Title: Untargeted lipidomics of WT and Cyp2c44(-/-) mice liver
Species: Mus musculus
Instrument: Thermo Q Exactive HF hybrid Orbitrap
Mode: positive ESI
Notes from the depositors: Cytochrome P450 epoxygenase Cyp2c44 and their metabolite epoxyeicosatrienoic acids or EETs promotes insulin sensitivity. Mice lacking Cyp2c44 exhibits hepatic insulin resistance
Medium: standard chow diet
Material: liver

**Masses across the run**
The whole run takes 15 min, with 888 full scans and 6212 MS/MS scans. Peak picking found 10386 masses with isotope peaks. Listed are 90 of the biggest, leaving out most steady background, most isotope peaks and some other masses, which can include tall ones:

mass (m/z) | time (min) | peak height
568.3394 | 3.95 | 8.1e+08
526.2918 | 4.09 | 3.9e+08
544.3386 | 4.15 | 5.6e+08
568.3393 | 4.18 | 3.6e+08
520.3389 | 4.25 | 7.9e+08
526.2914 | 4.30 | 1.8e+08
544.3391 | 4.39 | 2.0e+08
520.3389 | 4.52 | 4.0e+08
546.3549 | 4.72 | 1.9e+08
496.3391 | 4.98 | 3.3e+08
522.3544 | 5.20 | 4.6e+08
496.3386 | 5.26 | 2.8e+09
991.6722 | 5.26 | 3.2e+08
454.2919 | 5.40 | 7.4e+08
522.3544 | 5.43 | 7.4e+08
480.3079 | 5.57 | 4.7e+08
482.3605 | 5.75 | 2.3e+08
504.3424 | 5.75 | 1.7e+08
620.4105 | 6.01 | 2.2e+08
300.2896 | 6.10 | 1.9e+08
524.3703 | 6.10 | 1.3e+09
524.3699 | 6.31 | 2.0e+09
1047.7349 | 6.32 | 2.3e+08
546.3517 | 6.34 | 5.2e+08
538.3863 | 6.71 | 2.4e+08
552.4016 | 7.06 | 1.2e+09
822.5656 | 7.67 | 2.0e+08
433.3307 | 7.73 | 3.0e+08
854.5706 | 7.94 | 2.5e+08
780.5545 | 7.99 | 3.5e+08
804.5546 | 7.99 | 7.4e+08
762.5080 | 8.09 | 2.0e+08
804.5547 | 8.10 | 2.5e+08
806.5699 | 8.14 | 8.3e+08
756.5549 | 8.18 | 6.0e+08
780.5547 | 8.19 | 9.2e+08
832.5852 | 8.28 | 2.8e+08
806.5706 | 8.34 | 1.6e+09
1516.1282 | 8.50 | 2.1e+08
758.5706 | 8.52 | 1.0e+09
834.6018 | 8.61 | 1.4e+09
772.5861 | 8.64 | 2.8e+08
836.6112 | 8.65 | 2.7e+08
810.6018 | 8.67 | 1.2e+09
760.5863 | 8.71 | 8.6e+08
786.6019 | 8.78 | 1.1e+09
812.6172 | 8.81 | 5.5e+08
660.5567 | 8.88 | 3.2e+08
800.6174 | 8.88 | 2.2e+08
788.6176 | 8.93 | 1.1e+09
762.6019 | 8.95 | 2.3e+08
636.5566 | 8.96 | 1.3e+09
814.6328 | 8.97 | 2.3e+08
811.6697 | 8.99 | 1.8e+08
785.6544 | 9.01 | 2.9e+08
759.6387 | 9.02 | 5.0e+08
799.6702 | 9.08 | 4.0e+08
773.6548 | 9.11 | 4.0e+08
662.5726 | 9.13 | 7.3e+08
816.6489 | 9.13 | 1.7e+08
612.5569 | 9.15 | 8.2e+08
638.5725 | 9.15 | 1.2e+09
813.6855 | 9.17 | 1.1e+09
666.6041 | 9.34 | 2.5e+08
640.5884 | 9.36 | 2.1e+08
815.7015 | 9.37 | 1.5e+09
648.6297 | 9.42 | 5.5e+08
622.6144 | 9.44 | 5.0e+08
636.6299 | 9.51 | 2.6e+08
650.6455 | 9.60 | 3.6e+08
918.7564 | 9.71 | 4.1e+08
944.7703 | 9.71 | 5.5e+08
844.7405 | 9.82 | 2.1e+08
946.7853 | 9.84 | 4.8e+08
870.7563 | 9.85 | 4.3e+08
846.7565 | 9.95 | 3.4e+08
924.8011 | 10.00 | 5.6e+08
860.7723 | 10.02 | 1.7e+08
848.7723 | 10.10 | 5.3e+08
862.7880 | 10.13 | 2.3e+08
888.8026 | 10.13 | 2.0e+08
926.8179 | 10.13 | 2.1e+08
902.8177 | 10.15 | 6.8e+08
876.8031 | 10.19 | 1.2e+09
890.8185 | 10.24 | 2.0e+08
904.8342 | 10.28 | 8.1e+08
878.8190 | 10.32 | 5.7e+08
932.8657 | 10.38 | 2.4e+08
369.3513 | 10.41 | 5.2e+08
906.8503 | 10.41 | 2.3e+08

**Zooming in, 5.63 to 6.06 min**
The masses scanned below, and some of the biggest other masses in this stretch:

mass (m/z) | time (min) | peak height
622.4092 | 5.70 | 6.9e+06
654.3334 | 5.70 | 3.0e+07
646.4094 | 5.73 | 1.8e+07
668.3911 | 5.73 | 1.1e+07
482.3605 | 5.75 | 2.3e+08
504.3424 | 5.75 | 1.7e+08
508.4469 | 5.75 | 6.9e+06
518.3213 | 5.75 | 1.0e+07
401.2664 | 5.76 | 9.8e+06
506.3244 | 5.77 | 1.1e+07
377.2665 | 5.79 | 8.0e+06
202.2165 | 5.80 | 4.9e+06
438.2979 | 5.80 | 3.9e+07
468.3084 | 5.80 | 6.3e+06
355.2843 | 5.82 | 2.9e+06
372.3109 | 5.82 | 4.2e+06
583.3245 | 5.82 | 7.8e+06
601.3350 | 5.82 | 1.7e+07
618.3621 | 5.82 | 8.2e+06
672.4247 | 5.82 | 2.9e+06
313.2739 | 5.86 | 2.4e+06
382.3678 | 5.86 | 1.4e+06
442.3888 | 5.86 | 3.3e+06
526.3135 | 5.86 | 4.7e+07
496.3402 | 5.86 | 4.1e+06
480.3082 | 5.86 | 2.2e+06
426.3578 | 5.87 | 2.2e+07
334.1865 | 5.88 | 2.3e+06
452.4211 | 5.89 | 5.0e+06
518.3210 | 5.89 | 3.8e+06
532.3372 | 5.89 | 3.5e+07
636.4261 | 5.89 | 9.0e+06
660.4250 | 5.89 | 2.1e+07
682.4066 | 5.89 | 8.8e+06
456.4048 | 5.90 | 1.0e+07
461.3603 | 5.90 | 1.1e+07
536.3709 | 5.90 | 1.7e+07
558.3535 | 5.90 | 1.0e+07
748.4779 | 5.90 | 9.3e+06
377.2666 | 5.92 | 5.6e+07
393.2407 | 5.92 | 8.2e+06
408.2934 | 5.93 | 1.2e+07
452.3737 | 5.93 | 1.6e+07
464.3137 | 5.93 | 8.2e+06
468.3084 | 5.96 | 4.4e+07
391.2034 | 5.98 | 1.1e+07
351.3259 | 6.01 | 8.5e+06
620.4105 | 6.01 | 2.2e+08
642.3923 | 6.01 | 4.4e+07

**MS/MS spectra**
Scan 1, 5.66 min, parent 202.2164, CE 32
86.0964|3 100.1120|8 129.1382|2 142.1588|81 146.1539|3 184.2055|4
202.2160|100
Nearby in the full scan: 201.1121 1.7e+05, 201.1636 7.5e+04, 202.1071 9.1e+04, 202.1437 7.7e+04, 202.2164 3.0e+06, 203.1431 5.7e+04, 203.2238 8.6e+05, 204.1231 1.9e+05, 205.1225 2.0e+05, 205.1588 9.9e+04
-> C12H28NO+; most likely C12H27NO as [M+H]+. No structure assigned. Confidence 0.97. Class: Organonitrogen compounds.
Chance of each structure for C12H27NO [M+H]+: 4-(dibutylamino)butan-2-ol, CCCCN(CCCC)CCC(C)O (in silico) 16%; none of these 84%
Peaks: 100.1120: C6H14N+; 142.1588: C9H20N+ (loss of C3H8O); 184.2055: C12H26N+ (loss of H2O); 202.2160: C12H28NO+ precursor

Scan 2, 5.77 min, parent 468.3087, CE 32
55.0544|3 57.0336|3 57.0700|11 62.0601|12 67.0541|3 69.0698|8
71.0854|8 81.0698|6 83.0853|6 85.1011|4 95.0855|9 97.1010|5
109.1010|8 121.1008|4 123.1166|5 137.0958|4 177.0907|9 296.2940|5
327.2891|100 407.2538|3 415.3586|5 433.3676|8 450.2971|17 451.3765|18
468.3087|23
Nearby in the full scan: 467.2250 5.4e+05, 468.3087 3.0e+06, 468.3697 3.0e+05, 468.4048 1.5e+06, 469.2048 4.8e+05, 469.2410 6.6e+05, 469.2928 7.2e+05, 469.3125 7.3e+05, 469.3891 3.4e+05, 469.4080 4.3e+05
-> lysophosphatidylethanolamine; LPE 17:0; C22H46NO7P; [M+H]+. The spectrum gives chain length, not branching or attachment site.
Peaks: 57.0700: C4H9+; 62.0601: C2H8NO+; 69.0698: C5H9+; 71.0854: C5H11+; 81.0698: C6H9+; 83.0853: C6H11+; 85.1011: C6H13+; 95.0855: C7H11+; 97.1010: C7H13+; 109.1010: C8H13+; 177.0907: C11H13O2+; 296.2940: C19H38NO+; 327.2891: C20H39O3+; 450.2971: C22H45NO6P+ (loss of H2O); 468.3087: C22H47NO7P+ precursor

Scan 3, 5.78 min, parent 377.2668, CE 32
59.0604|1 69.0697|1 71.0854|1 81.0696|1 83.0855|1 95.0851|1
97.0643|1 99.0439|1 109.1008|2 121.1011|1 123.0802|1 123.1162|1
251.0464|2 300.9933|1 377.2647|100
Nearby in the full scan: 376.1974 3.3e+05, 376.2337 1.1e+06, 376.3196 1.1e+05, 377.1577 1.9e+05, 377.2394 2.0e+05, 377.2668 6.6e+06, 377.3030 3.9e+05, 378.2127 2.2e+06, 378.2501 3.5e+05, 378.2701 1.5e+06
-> Composition C21H38NaO4+; not identified further. Confidence 0.98. Class: Fatty Acyls. Another ion of the same compound would help confirm this.
Peaks: 69.0697: C5H9+; 71.0854: C5H11+; 81.0696: C6H9+; 83.0855: C6H11+; 95.0851: C7H11+; 97.0643: C6H9O+; 99.0439: C5H7O2+; 109.1008: C8H13+; 377.2647: C21H38NaO4+ precursor

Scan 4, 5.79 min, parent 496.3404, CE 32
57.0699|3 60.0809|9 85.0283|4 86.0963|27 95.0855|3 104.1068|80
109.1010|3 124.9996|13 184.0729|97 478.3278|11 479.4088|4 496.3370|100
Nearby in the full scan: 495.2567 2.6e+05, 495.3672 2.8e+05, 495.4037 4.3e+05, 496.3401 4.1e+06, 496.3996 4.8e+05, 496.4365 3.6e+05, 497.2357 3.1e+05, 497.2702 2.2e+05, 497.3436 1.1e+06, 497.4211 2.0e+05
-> LPC 16:0, C24H50NO7P, [M+H]+; lysophosphatidylcholine by its class-specific fragments. The spectrum gives chain length, not branching or attachment site.
Peaks: 60.0809: C3H10N+; 85.0283: C4H5O2+; 86.0963: C5H12N+; 104.1068: C5H14NO+; 124.9996: C2H6O4P+; 184.0729: C5H15NO4P+; 478.3278: C24H49NO6P+ (loss of H2O); 496.3370: C24H51NO7P+ precursor

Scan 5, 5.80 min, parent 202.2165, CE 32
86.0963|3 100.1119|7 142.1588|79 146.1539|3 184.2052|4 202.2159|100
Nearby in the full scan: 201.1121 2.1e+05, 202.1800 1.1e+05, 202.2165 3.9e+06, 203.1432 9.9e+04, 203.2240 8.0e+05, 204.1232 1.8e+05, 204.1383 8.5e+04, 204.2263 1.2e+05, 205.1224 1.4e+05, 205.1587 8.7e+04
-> C12H28NO+; most likely C12H27NO as [M+H]+. No structure assigned. Confidence 0.97. Class: Organonitrogen compounds.
Chance of each structure for C12H27NO [M+H]+: 4-(dibutylamino)butan-2-ol, CCCCN(CCCC)CCC(C)O (in silico) 16%; none of these 84%
Peaks: 100.1119: C6H14N+; 142.1588: C9H20N+ (loss of C3H8O); 184.2052: C12H26N+ (loss of H2O); 202.2159: C12H28NO+ precursor

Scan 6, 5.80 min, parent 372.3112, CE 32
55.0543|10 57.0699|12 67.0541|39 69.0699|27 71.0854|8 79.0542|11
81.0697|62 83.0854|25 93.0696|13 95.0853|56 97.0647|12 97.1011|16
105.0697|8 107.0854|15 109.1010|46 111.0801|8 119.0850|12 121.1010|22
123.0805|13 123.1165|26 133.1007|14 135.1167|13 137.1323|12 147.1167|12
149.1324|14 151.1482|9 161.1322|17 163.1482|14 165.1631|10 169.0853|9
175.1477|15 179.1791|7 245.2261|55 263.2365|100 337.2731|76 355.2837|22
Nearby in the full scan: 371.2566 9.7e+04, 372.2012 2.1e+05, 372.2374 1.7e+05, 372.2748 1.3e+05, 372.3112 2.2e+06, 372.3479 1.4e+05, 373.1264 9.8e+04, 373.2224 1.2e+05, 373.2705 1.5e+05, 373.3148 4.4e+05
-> [M+NH4]+ of C21H38O4. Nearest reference: MG 18:2; the fit is partial. The chain is known only by its carbons and double bonds.
Peaks: 71.0854: C5H11+; 79.0542: C6H7+; 81.0697: C6H9+; 83.0854: C6H11+; 93.0696: C7H9+; 95.0853: C7H11+; 97.0647: C6H9O+; 97.1011: C7H13+; 105.0697: C8H9+; 107.0854: C8H11+; 109.1010: C8H13+; 111.0801: C7H11O+; 119.0850: C9H11+; 133.1007: C10H13+; 135.1167: C10H15+; 137.1323: C10H17+; 147.1167: C11H15+; 149.1324: C11H17+; 151.1482: C11H19+; 161.1322: C12H17+; 163.1482: C12H19+; 165.1631: C12H21+; 175.1477: C13H19+; 179.1791: C13H23+; 245.2261: C18H29+; 263.2365: C18H31O+; 337.2731: C21H37O3+ (loss of H2O + NH3)

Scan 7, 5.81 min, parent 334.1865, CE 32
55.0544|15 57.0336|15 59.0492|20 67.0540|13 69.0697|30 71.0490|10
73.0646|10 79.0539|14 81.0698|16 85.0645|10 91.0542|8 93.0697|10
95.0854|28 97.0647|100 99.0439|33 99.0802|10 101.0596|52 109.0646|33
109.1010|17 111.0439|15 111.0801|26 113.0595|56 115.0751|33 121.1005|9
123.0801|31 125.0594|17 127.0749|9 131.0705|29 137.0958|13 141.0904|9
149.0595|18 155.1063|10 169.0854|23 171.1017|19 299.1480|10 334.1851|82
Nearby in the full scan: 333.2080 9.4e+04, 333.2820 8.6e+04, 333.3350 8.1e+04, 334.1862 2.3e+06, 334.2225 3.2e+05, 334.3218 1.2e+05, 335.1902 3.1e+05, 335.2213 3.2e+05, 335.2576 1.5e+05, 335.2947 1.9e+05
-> C15H28NO7+; most likely C15H24O7 as [M+NH4]+. No structure assigned. Confidence 0.91.
Peaks: 55.0544: C4H7+; 57.0336: C3H5O+; 59.0492: C3H7O+; 67.0540: C5H7+; 69.0697: C5H9+; 71.0490: C4H7O+; 73.0646: C4H9O+; 79.0539: C6H7+; 81.0698: C6H9+; 85.0645: C5H9O+; 91.0542: C7H7+; 93.0697: C7H9+; 95.0854: C7H11+; 97.0647: C6H9O+; 99.0439: C5H7O2+; 99.0802: C6H11O+; 101.0596: C5H9O2+; 109.0646: C7H9O+; 109.1010: C8H13+; 111.0439: C6H7O2+; 111.0801: C7H11O+; 113.0595: C6H9O2+; 115.0751: C6H11O2+; 125.0594: C7H9O2+; 127.0749: C7H11O2+; 131.0705: C6H11O3+; 137.0958: C9H13O+; 141.0904: C8H13O2+; 149.0595: C9H9O2+; 155.1063: C9H15O2+; 169.0854: C9H13O3+; 171.1017: C9H15O3+; 299.1480: C15H23O6+ (loss of H2O + NH3); 334.1851: C15H28NO7+ precursor

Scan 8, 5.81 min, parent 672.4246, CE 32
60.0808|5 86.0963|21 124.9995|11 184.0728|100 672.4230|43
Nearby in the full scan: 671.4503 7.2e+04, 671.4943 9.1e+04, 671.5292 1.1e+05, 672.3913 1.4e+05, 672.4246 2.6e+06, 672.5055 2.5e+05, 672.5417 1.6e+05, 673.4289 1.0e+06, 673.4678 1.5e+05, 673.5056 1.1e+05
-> Composition C35H63NO9P+; not identified further. Confidence 0.96. Class: Glycerophospholipids.
Peaks: 60.0808: C3H10N+; 86.0963: C5H12N+; 124.9995: C2H6O4P+; 184.0728: C5H15NO4P+; 672.4230: C35H63NO9P+ precursor

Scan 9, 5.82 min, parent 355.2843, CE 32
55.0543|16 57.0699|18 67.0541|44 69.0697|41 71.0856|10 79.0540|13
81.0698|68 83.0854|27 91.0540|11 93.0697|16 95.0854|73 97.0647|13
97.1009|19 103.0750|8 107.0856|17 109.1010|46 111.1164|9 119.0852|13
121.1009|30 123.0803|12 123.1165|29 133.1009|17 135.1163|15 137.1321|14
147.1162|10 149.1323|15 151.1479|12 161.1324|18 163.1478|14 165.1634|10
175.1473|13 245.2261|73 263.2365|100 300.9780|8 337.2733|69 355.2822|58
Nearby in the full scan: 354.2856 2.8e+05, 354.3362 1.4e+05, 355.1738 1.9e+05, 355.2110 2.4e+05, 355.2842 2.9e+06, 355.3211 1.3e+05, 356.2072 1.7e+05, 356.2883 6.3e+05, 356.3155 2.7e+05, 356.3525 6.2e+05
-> Elutes with scan 6, and together they fit one molecule, C21H38O4, as [M+NH4]+ there and [M+H]+ here. C21H38O4, [M+H]+: MG 18:2 or an isomer (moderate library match). The chain is known only by its carbons and double bonds.
Peaks: 79.0540: C6H7+; 81.0698: C6H9+; 83.0854: C6H11+; 91.0540: C7H7+; 93.0697: C7H9+; 95.0854: C7H11+; 97.0647: C6H9O+; 97.1009: C7H13+; 107.0856: C8H11+; 109.1010: C8H13+; 111.1164: C8H15+; 119.0852: C9H11+; 133.1009: C10H13+; 135.1163: C10H15+; 137.1321: C10H17+; 147.1162: C11H15+; 149.1323: C11H17+; 151.1479: C11H19+; 161.1324: C12H17+; 163.1478: C12H19+; 165.1634: C12H21+; 175.1473: C13H19+; 245.2261: C18H29+; 263.2365: C18H31O+ (loss of C3H8O3); 337.2733: C21H37O3+ (loss of H2O); 355.2822: C21H39O4+ precursor

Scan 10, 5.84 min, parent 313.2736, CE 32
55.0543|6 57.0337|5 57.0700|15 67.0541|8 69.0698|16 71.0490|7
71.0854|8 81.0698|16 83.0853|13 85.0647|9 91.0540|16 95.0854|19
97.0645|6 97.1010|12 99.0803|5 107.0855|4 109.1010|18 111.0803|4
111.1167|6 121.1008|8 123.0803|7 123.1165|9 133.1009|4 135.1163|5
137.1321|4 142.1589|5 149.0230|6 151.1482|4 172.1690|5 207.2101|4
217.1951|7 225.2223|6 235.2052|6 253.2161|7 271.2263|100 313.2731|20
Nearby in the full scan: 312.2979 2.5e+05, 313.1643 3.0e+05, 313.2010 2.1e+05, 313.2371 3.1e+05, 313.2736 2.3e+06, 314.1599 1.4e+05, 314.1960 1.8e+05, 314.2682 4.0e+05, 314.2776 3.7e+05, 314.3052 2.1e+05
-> C19H37O3+; most likely C19H36O3 as [M+H]+. No structure assigned. Confidence 0.70.
Peaks: 55.0543: C4H7+; 57.0337: C3H5O+; 57.0700: C4H9+; 67.0541: C5H7+; 69.0698: C5H9+; 71.0490: C4H7O+; 71.0854: C5H11+; 81.0698: C6H9+; 83.0853: C6H11+; 85.0647: C5H9O+; 91.0540: C7H7+; 95.0854: C7H11+; 97.0645: C6H9O+; 97.1010: C7H13+; 99.0803: C6H11O+; 107.0855: C8H11+; 109.1010: C8H13+; 111.1167: C8H15+; 135.1163: C10H15+; 137.1321: C10H17+; 217.1951: C16H25+; 225.2223: C15H29O+ (loss of C4H8O2); 235.2052: C16H27O+; 253.2161: C16H29O2+ (loss of C3H8O); 271.2263: C16H31O3+ (loss of C3H6); 313.2731: C19H37O3+ precursor

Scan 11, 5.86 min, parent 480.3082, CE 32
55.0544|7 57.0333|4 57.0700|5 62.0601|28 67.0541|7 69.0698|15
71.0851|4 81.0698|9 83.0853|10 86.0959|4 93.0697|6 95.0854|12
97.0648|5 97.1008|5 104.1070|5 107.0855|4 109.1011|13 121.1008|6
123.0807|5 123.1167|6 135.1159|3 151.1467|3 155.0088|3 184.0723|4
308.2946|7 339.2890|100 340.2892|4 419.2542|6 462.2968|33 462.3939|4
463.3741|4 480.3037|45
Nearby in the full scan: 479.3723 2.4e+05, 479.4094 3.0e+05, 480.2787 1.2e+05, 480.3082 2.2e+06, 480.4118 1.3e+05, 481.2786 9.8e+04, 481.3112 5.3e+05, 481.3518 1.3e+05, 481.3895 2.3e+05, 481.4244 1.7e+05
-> [M+H]+ of LPE 18:1, C23H46NO7P (rule-based lipid annotation).
Peaks: 55.0544: C4H7+; 57.0700: C4H9+; 62.0601: C2H8NO+; 67.0541: C5H7+; 69.0698: C5H9+; 81.0698: C6H9+; 83.0853: C6H11+; 93.0697: C7H9+; 95.0854: C7H11+; 97.0648: C6H9O+; 97.1008: C7H13+; 107.0855: C8H11+; 109.1011: C8H13+; 308.2946: C20H38NO+; 339.2890: C21H39O3+; 419.2542: C21H40O6P+ (loss of C2H7NO); 462.2968: C23H45NO6P+ (loss of H2O); 480.3037: C23H47NO7P+ precursor

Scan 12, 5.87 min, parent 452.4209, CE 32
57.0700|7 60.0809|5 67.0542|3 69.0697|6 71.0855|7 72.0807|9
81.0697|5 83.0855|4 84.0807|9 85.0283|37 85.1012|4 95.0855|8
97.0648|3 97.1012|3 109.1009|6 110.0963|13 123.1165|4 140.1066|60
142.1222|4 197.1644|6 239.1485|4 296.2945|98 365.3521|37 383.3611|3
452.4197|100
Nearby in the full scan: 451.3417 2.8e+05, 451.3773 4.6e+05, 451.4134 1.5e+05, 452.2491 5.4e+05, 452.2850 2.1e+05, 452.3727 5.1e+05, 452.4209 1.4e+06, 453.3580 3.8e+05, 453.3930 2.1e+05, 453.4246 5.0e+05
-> Ranked ion formulas (unconfirmed): C27H54N3O2+ 0.19. Fragments with one fitting formula: 110.0963 C7H12N+, 109.1009 C8H13+, 95.0855 C7H11+, 85.0283 C4H5O2+, 84.0807 C5H10N+, 72.0807 C4H10N+, 71.0855 C5H11+, 69.0697 C5H9+, 60.0809 C3H10N+, 57.0700 C4H9+. Possible markers: 85.0283 (the acylcarnitine marker).

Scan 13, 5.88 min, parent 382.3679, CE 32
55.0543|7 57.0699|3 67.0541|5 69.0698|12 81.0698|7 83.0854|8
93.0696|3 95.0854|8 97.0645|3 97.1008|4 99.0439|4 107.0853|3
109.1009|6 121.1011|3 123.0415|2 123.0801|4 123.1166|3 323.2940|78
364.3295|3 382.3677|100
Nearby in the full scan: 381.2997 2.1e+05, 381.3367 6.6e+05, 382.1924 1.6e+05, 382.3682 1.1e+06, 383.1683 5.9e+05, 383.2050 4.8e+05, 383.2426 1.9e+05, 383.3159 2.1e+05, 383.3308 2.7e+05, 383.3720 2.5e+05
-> C24H48NO2+; most likely C24H48NO2 as [M]+. No structure assigned. Confidence 0.89.
Peaks: 55.0543: C4H7+; 57.0699: C4H9+; 67.0541: C5H7+; 69.0698: C5H9+; 81.0698: C6H9+; 83.0854: C6H11+; 95.0854: C7H11+; 97.0645: C6H9O+; 97.1008: C7H13+; 99.0439: C5H7O2+; 109.1009: C8H13+; 323.2940: C21H39O2+ (loss of C3H9N); 382.3677: C24H48NO2+ precursor

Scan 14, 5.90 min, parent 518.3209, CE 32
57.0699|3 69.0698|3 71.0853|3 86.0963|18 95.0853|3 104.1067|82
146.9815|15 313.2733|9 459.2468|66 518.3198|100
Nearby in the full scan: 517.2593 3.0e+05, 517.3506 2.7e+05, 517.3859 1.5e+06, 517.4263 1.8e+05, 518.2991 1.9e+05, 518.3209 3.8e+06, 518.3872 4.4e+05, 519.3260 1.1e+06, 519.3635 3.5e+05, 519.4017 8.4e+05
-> [M+Na]+ of LPC 16:0, C24H50NO7P; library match, given at the level the spectrum supports.
Peaks: 57.0699: C4H9+; 69.0698: C5H9+; 71.0853: C5H11+; 86.0963: C5H12N+; 95.0853: C7H11+; 104.1067: C5H14NO+; 146.9815: C2H5NaO4P+; 313.2733: C19H37O3+; 459.2468: C21H41NaO7P+ (loss of C3H9N); 518.3198: C24H50NNaO7P+ precursor

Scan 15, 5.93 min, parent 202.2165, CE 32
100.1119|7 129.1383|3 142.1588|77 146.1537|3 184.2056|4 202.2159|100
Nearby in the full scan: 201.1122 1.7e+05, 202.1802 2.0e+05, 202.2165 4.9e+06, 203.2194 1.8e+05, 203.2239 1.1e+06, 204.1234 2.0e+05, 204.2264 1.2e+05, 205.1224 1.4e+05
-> C12H28NO+; most likely C12H27NO as [M+H]+. No structure assigned. Confidence 0.97.
Chance of each structure for C12H27NO [M+H]+: 4-(dibutylamino)butan-2-ol, CCCCN(CCCC)CCC(C)O (in silico) 16%; none of these 84%
Peaks: 100.1119: C6H14N+; 142.1588: C9H20N+ (loss of C3H8O); 184.2056: C12H26N+ (loss of H2O); 202.2159: C12H28NO+ precursor

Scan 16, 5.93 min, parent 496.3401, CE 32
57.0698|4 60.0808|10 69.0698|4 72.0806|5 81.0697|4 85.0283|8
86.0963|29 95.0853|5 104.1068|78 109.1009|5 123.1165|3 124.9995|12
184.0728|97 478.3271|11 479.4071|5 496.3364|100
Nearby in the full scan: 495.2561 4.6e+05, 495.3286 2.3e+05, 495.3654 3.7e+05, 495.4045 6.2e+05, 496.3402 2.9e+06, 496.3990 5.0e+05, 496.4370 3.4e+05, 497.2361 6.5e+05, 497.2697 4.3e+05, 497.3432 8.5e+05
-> [M+H]+ of LPC 16:0, C24H50NO7P (rule-based lipid annotation).
Peaks: 60.0808: C3H10N+; 72.0806: C4H10N+; 85.0283: C4H5O2+; 86.0963: C5H12N+; 95.0853: C7H11+; 104.1068: C5H14NO+; 109.1009: C8H13+; 124.9995: C2H6O4P+; 184.0728: C5H15NO4P+; 478.3271: C24H49NO6P+ (loss of H2O); 496.3364: C24H51NO7P+ precursor

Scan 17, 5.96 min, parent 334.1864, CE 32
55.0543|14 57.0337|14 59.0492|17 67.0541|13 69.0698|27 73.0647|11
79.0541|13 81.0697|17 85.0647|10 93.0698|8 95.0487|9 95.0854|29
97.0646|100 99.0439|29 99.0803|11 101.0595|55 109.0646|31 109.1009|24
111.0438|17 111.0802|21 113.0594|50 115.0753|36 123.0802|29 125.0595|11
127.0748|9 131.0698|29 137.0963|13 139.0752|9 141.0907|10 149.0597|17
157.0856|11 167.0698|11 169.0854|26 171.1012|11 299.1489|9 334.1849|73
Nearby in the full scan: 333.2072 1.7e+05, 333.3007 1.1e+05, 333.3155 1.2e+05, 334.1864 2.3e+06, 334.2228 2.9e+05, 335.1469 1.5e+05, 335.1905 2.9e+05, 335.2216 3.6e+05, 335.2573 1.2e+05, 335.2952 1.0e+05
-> C15H28NO7+; most likely C15H24O7 as [M+NH4]+. No structure assigned. Confidence 0.90.
Peaks: 55.0543: C4H7+; 57.0337: C3H5O+; 59.0492: C3H7O+; 67.0541: C5H7+; 69.0698: C5H9+; 73.0647: C4H9O+; 79.0541: C6H7+; 81.0697: C6H9+; 85.0647: C5H9O+; 93.0698: C7H9+; 95.0487: C6H7O+; 95.0854: C7H11+; 97.0646: C6H9O+; 99.0439: C5H7O2+; 99.0803: C6H11O+; 101.0595: C5H9O2+; 109.0646: C7H9O+; 109.1009: C8H13+; 111.0438: C6H7O2+; 111.0802: C7H11O+; 113.0594: C6H9O2+; 115.0753: C6H11O2+; 125.0595: C7H9O2+; 127.0748: C7H11O2+; 131.0698: C6H11O3+; 137.0963: C9H13O+; 139.0752: C8H11O2+; 141.0907: C8H13O2+; 149.0597: C9H9O2+; 157.0856: C8H13O3+; 167.0698: C9H11O3+; 169.0854: C9H13O3+; 171.1012: C9H15O3+; 299.1489: C15H23O6+ (loss of H2O + NH3); 334.1849: C15H28NO7+ precursor

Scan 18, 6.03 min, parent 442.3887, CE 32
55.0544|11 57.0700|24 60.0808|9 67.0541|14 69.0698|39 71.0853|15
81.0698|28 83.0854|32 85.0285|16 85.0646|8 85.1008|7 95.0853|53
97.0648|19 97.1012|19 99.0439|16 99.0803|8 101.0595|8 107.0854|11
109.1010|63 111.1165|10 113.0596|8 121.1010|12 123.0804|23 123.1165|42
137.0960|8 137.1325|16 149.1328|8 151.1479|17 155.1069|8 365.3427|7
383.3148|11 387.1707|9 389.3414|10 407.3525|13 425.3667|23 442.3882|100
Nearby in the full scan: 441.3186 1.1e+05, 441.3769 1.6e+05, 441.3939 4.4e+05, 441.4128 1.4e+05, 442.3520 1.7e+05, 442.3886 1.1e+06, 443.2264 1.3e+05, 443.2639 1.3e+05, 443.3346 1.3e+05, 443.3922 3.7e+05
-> C26H52NO4+; most likely C26H48O4 as [M+NH4]+. No structure assigned. Confidence 0.94.
Peaks: 55.0544: C4H7+; 57.0700: C4H9+; 67.0541: C5H7+; 69.0698: C5H9+; 71.0853: C5H11+; 81.0698: C6H9+; 83.0854: C6H11+; 85.0285: C4H5O2+; 85.0646: C5H9O+; 85.1008: C6H13+; 95.0853: C7H11+; 97.0648: C6H9O+; 97.1012: C7H13+; 99.0439: C5H7O2+; 99.0803: C6H11O+; 101.0595: C5H9O2+; 107.0854: C8H11+; 109.1010: C8H13+; 111.1165: C8H15+; 113.0596: C6H9O2+; 137.0960: C9H13O+; 137.1325: C10H17+; 149.1328: C11H17+; 151.1479: C11H19+; 155.1069: C9H15O2+; 365.3427: C24H45O2+ (loss of C2H7NO2); 383.3148: C23H43O4+ (loss of C3H9N); 389.3414: C26H45O2+ (loss of 2 H2O + NH3); 407.3525: C26H47O3+ (loss of H2O + NH3); 442.3882: C26H52NO4+ precursor

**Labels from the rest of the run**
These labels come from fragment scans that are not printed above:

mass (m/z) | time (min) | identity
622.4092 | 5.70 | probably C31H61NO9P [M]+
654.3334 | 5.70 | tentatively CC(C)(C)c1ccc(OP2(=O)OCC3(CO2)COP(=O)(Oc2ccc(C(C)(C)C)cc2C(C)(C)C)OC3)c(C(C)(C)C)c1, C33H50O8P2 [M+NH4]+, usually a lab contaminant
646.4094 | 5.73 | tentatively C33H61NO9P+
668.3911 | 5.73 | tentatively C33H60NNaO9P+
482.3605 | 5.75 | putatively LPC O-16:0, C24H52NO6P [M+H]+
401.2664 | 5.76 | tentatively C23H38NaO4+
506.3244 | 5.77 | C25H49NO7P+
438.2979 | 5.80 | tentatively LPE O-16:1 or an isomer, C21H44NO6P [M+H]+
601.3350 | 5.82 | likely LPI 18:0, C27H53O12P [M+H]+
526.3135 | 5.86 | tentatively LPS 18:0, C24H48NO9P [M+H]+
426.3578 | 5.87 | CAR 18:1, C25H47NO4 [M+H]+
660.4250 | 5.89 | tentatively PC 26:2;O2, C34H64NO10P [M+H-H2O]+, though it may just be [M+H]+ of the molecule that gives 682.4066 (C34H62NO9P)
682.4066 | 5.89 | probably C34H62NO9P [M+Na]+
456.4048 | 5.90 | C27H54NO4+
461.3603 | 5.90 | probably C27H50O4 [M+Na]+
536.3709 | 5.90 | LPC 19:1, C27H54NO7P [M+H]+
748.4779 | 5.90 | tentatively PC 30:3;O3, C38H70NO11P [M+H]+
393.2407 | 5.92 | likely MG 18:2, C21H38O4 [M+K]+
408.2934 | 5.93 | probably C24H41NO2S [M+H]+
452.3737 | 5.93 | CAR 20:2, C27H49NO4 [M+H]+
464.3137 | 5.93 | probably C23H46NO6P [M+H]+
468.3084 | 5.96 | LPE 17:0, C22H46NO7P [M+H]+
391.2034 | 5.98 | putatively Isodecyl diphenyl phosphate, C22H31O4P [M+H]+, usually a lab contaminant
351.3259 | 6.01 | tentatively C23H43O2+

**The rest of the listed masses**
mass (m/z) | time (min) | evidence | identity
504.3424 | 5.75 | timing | probably [M+Na]+ of the molecule that gives 482.3605 (putatively LPC O-16:0)
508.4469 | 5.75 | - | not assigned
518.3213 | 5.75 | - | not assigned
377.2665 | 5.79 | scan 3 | probably C21H38NaO4+
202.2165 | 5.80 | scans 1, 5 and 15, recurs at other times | probably C12H27NO [M+H]+ (perhaps background, or a peak's tail)
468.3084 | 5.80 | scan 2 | LPE 17:0, C22H46NO7P [M+H]+
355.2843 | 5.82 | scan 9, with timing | probably [M+H]+ of the molecule that gives 372.3109 (tentatively MG 18:2 or an isomer)
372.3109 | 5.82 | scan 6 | tentatively MG 18:2 or an isomer, C21H38O4 [M+NH4]+
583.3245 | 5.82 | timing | probably [M+H-H2O]+ of the molecule that gives 601.3350 (likely LPI 18:0)
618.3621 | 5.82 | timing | probably [M+NH4]+ of the molecule that gives 601.3350 (likely LPI 18:0)
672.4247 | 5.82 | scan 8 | C35H63NO9P+
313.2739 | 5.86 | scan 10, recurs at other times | probably C19H36O3 [M+H]+ (perhaps background, or a peak's tail)
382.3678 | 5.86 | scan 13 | probably C24H48NO2 [M]+
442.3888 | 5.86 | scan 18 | probably C26H48O4 [M+NH4]+
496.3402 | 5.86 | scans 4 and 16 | LPC 16:0, C24H50NO7P [M+H]+
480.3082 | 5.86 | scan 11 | LPE 18:1, C23H46NO7P [M+H]+
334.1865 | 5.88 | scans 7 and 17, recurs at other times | probably C15H24O7 [M+NH4]+ (perhaps background, or a peak's tail)
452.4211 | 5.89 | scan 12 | not assigned
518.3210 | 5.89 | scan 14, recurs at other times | putatively LPC 16:0, C24H50NO7P [M+Na]+ (perhaps background, or a peak's tail)
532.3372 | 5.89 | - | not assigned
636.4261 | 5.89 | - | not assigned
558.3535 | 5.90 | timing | probably [M+Na]+ of the molecule that gives 536.3709 (LPC 19:1)
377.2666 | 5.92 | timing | probably [M+Na]+ of the molecule that gives 393.2407 (likely MG 18:2)
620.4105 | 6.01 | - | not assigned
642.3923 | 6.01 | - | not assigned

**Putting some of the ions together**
- At 5.75 min, 2 masses probably come from one molecule, putatively LPC O-16:0 (C24H52NO6P): 482.3605 [M+H]+ and 504.3424 [M+Na]+.
- At 5.82 min, 3 masses probably come from one molecule, likely LPI 18:0 (C27H53O12P): 601.3350 [M+H]+, 618.3621 [M+NH4]+ and 583.3245 [M+H-H2O]+.
- At 5.82 min, 2 masses probably come from one molecule, tentatively MG 18:2 or an isomer (C21H38O4): 372.3109 [M+NH4]+ and 355.2843 [M+H]+.
- At 5.90 min, 2 masses probably come from one molecule, LPC 19:1 (C27H54NO7P): 536.3709 [M+H]+ and 558.3535 [M+Na]+.
- At 5.92 min, 2 masses probably come from one molecule, likely MG 18:2 (C21H38O4): 393.2407 [M+K]+ and 377.2666 [M+Na]+.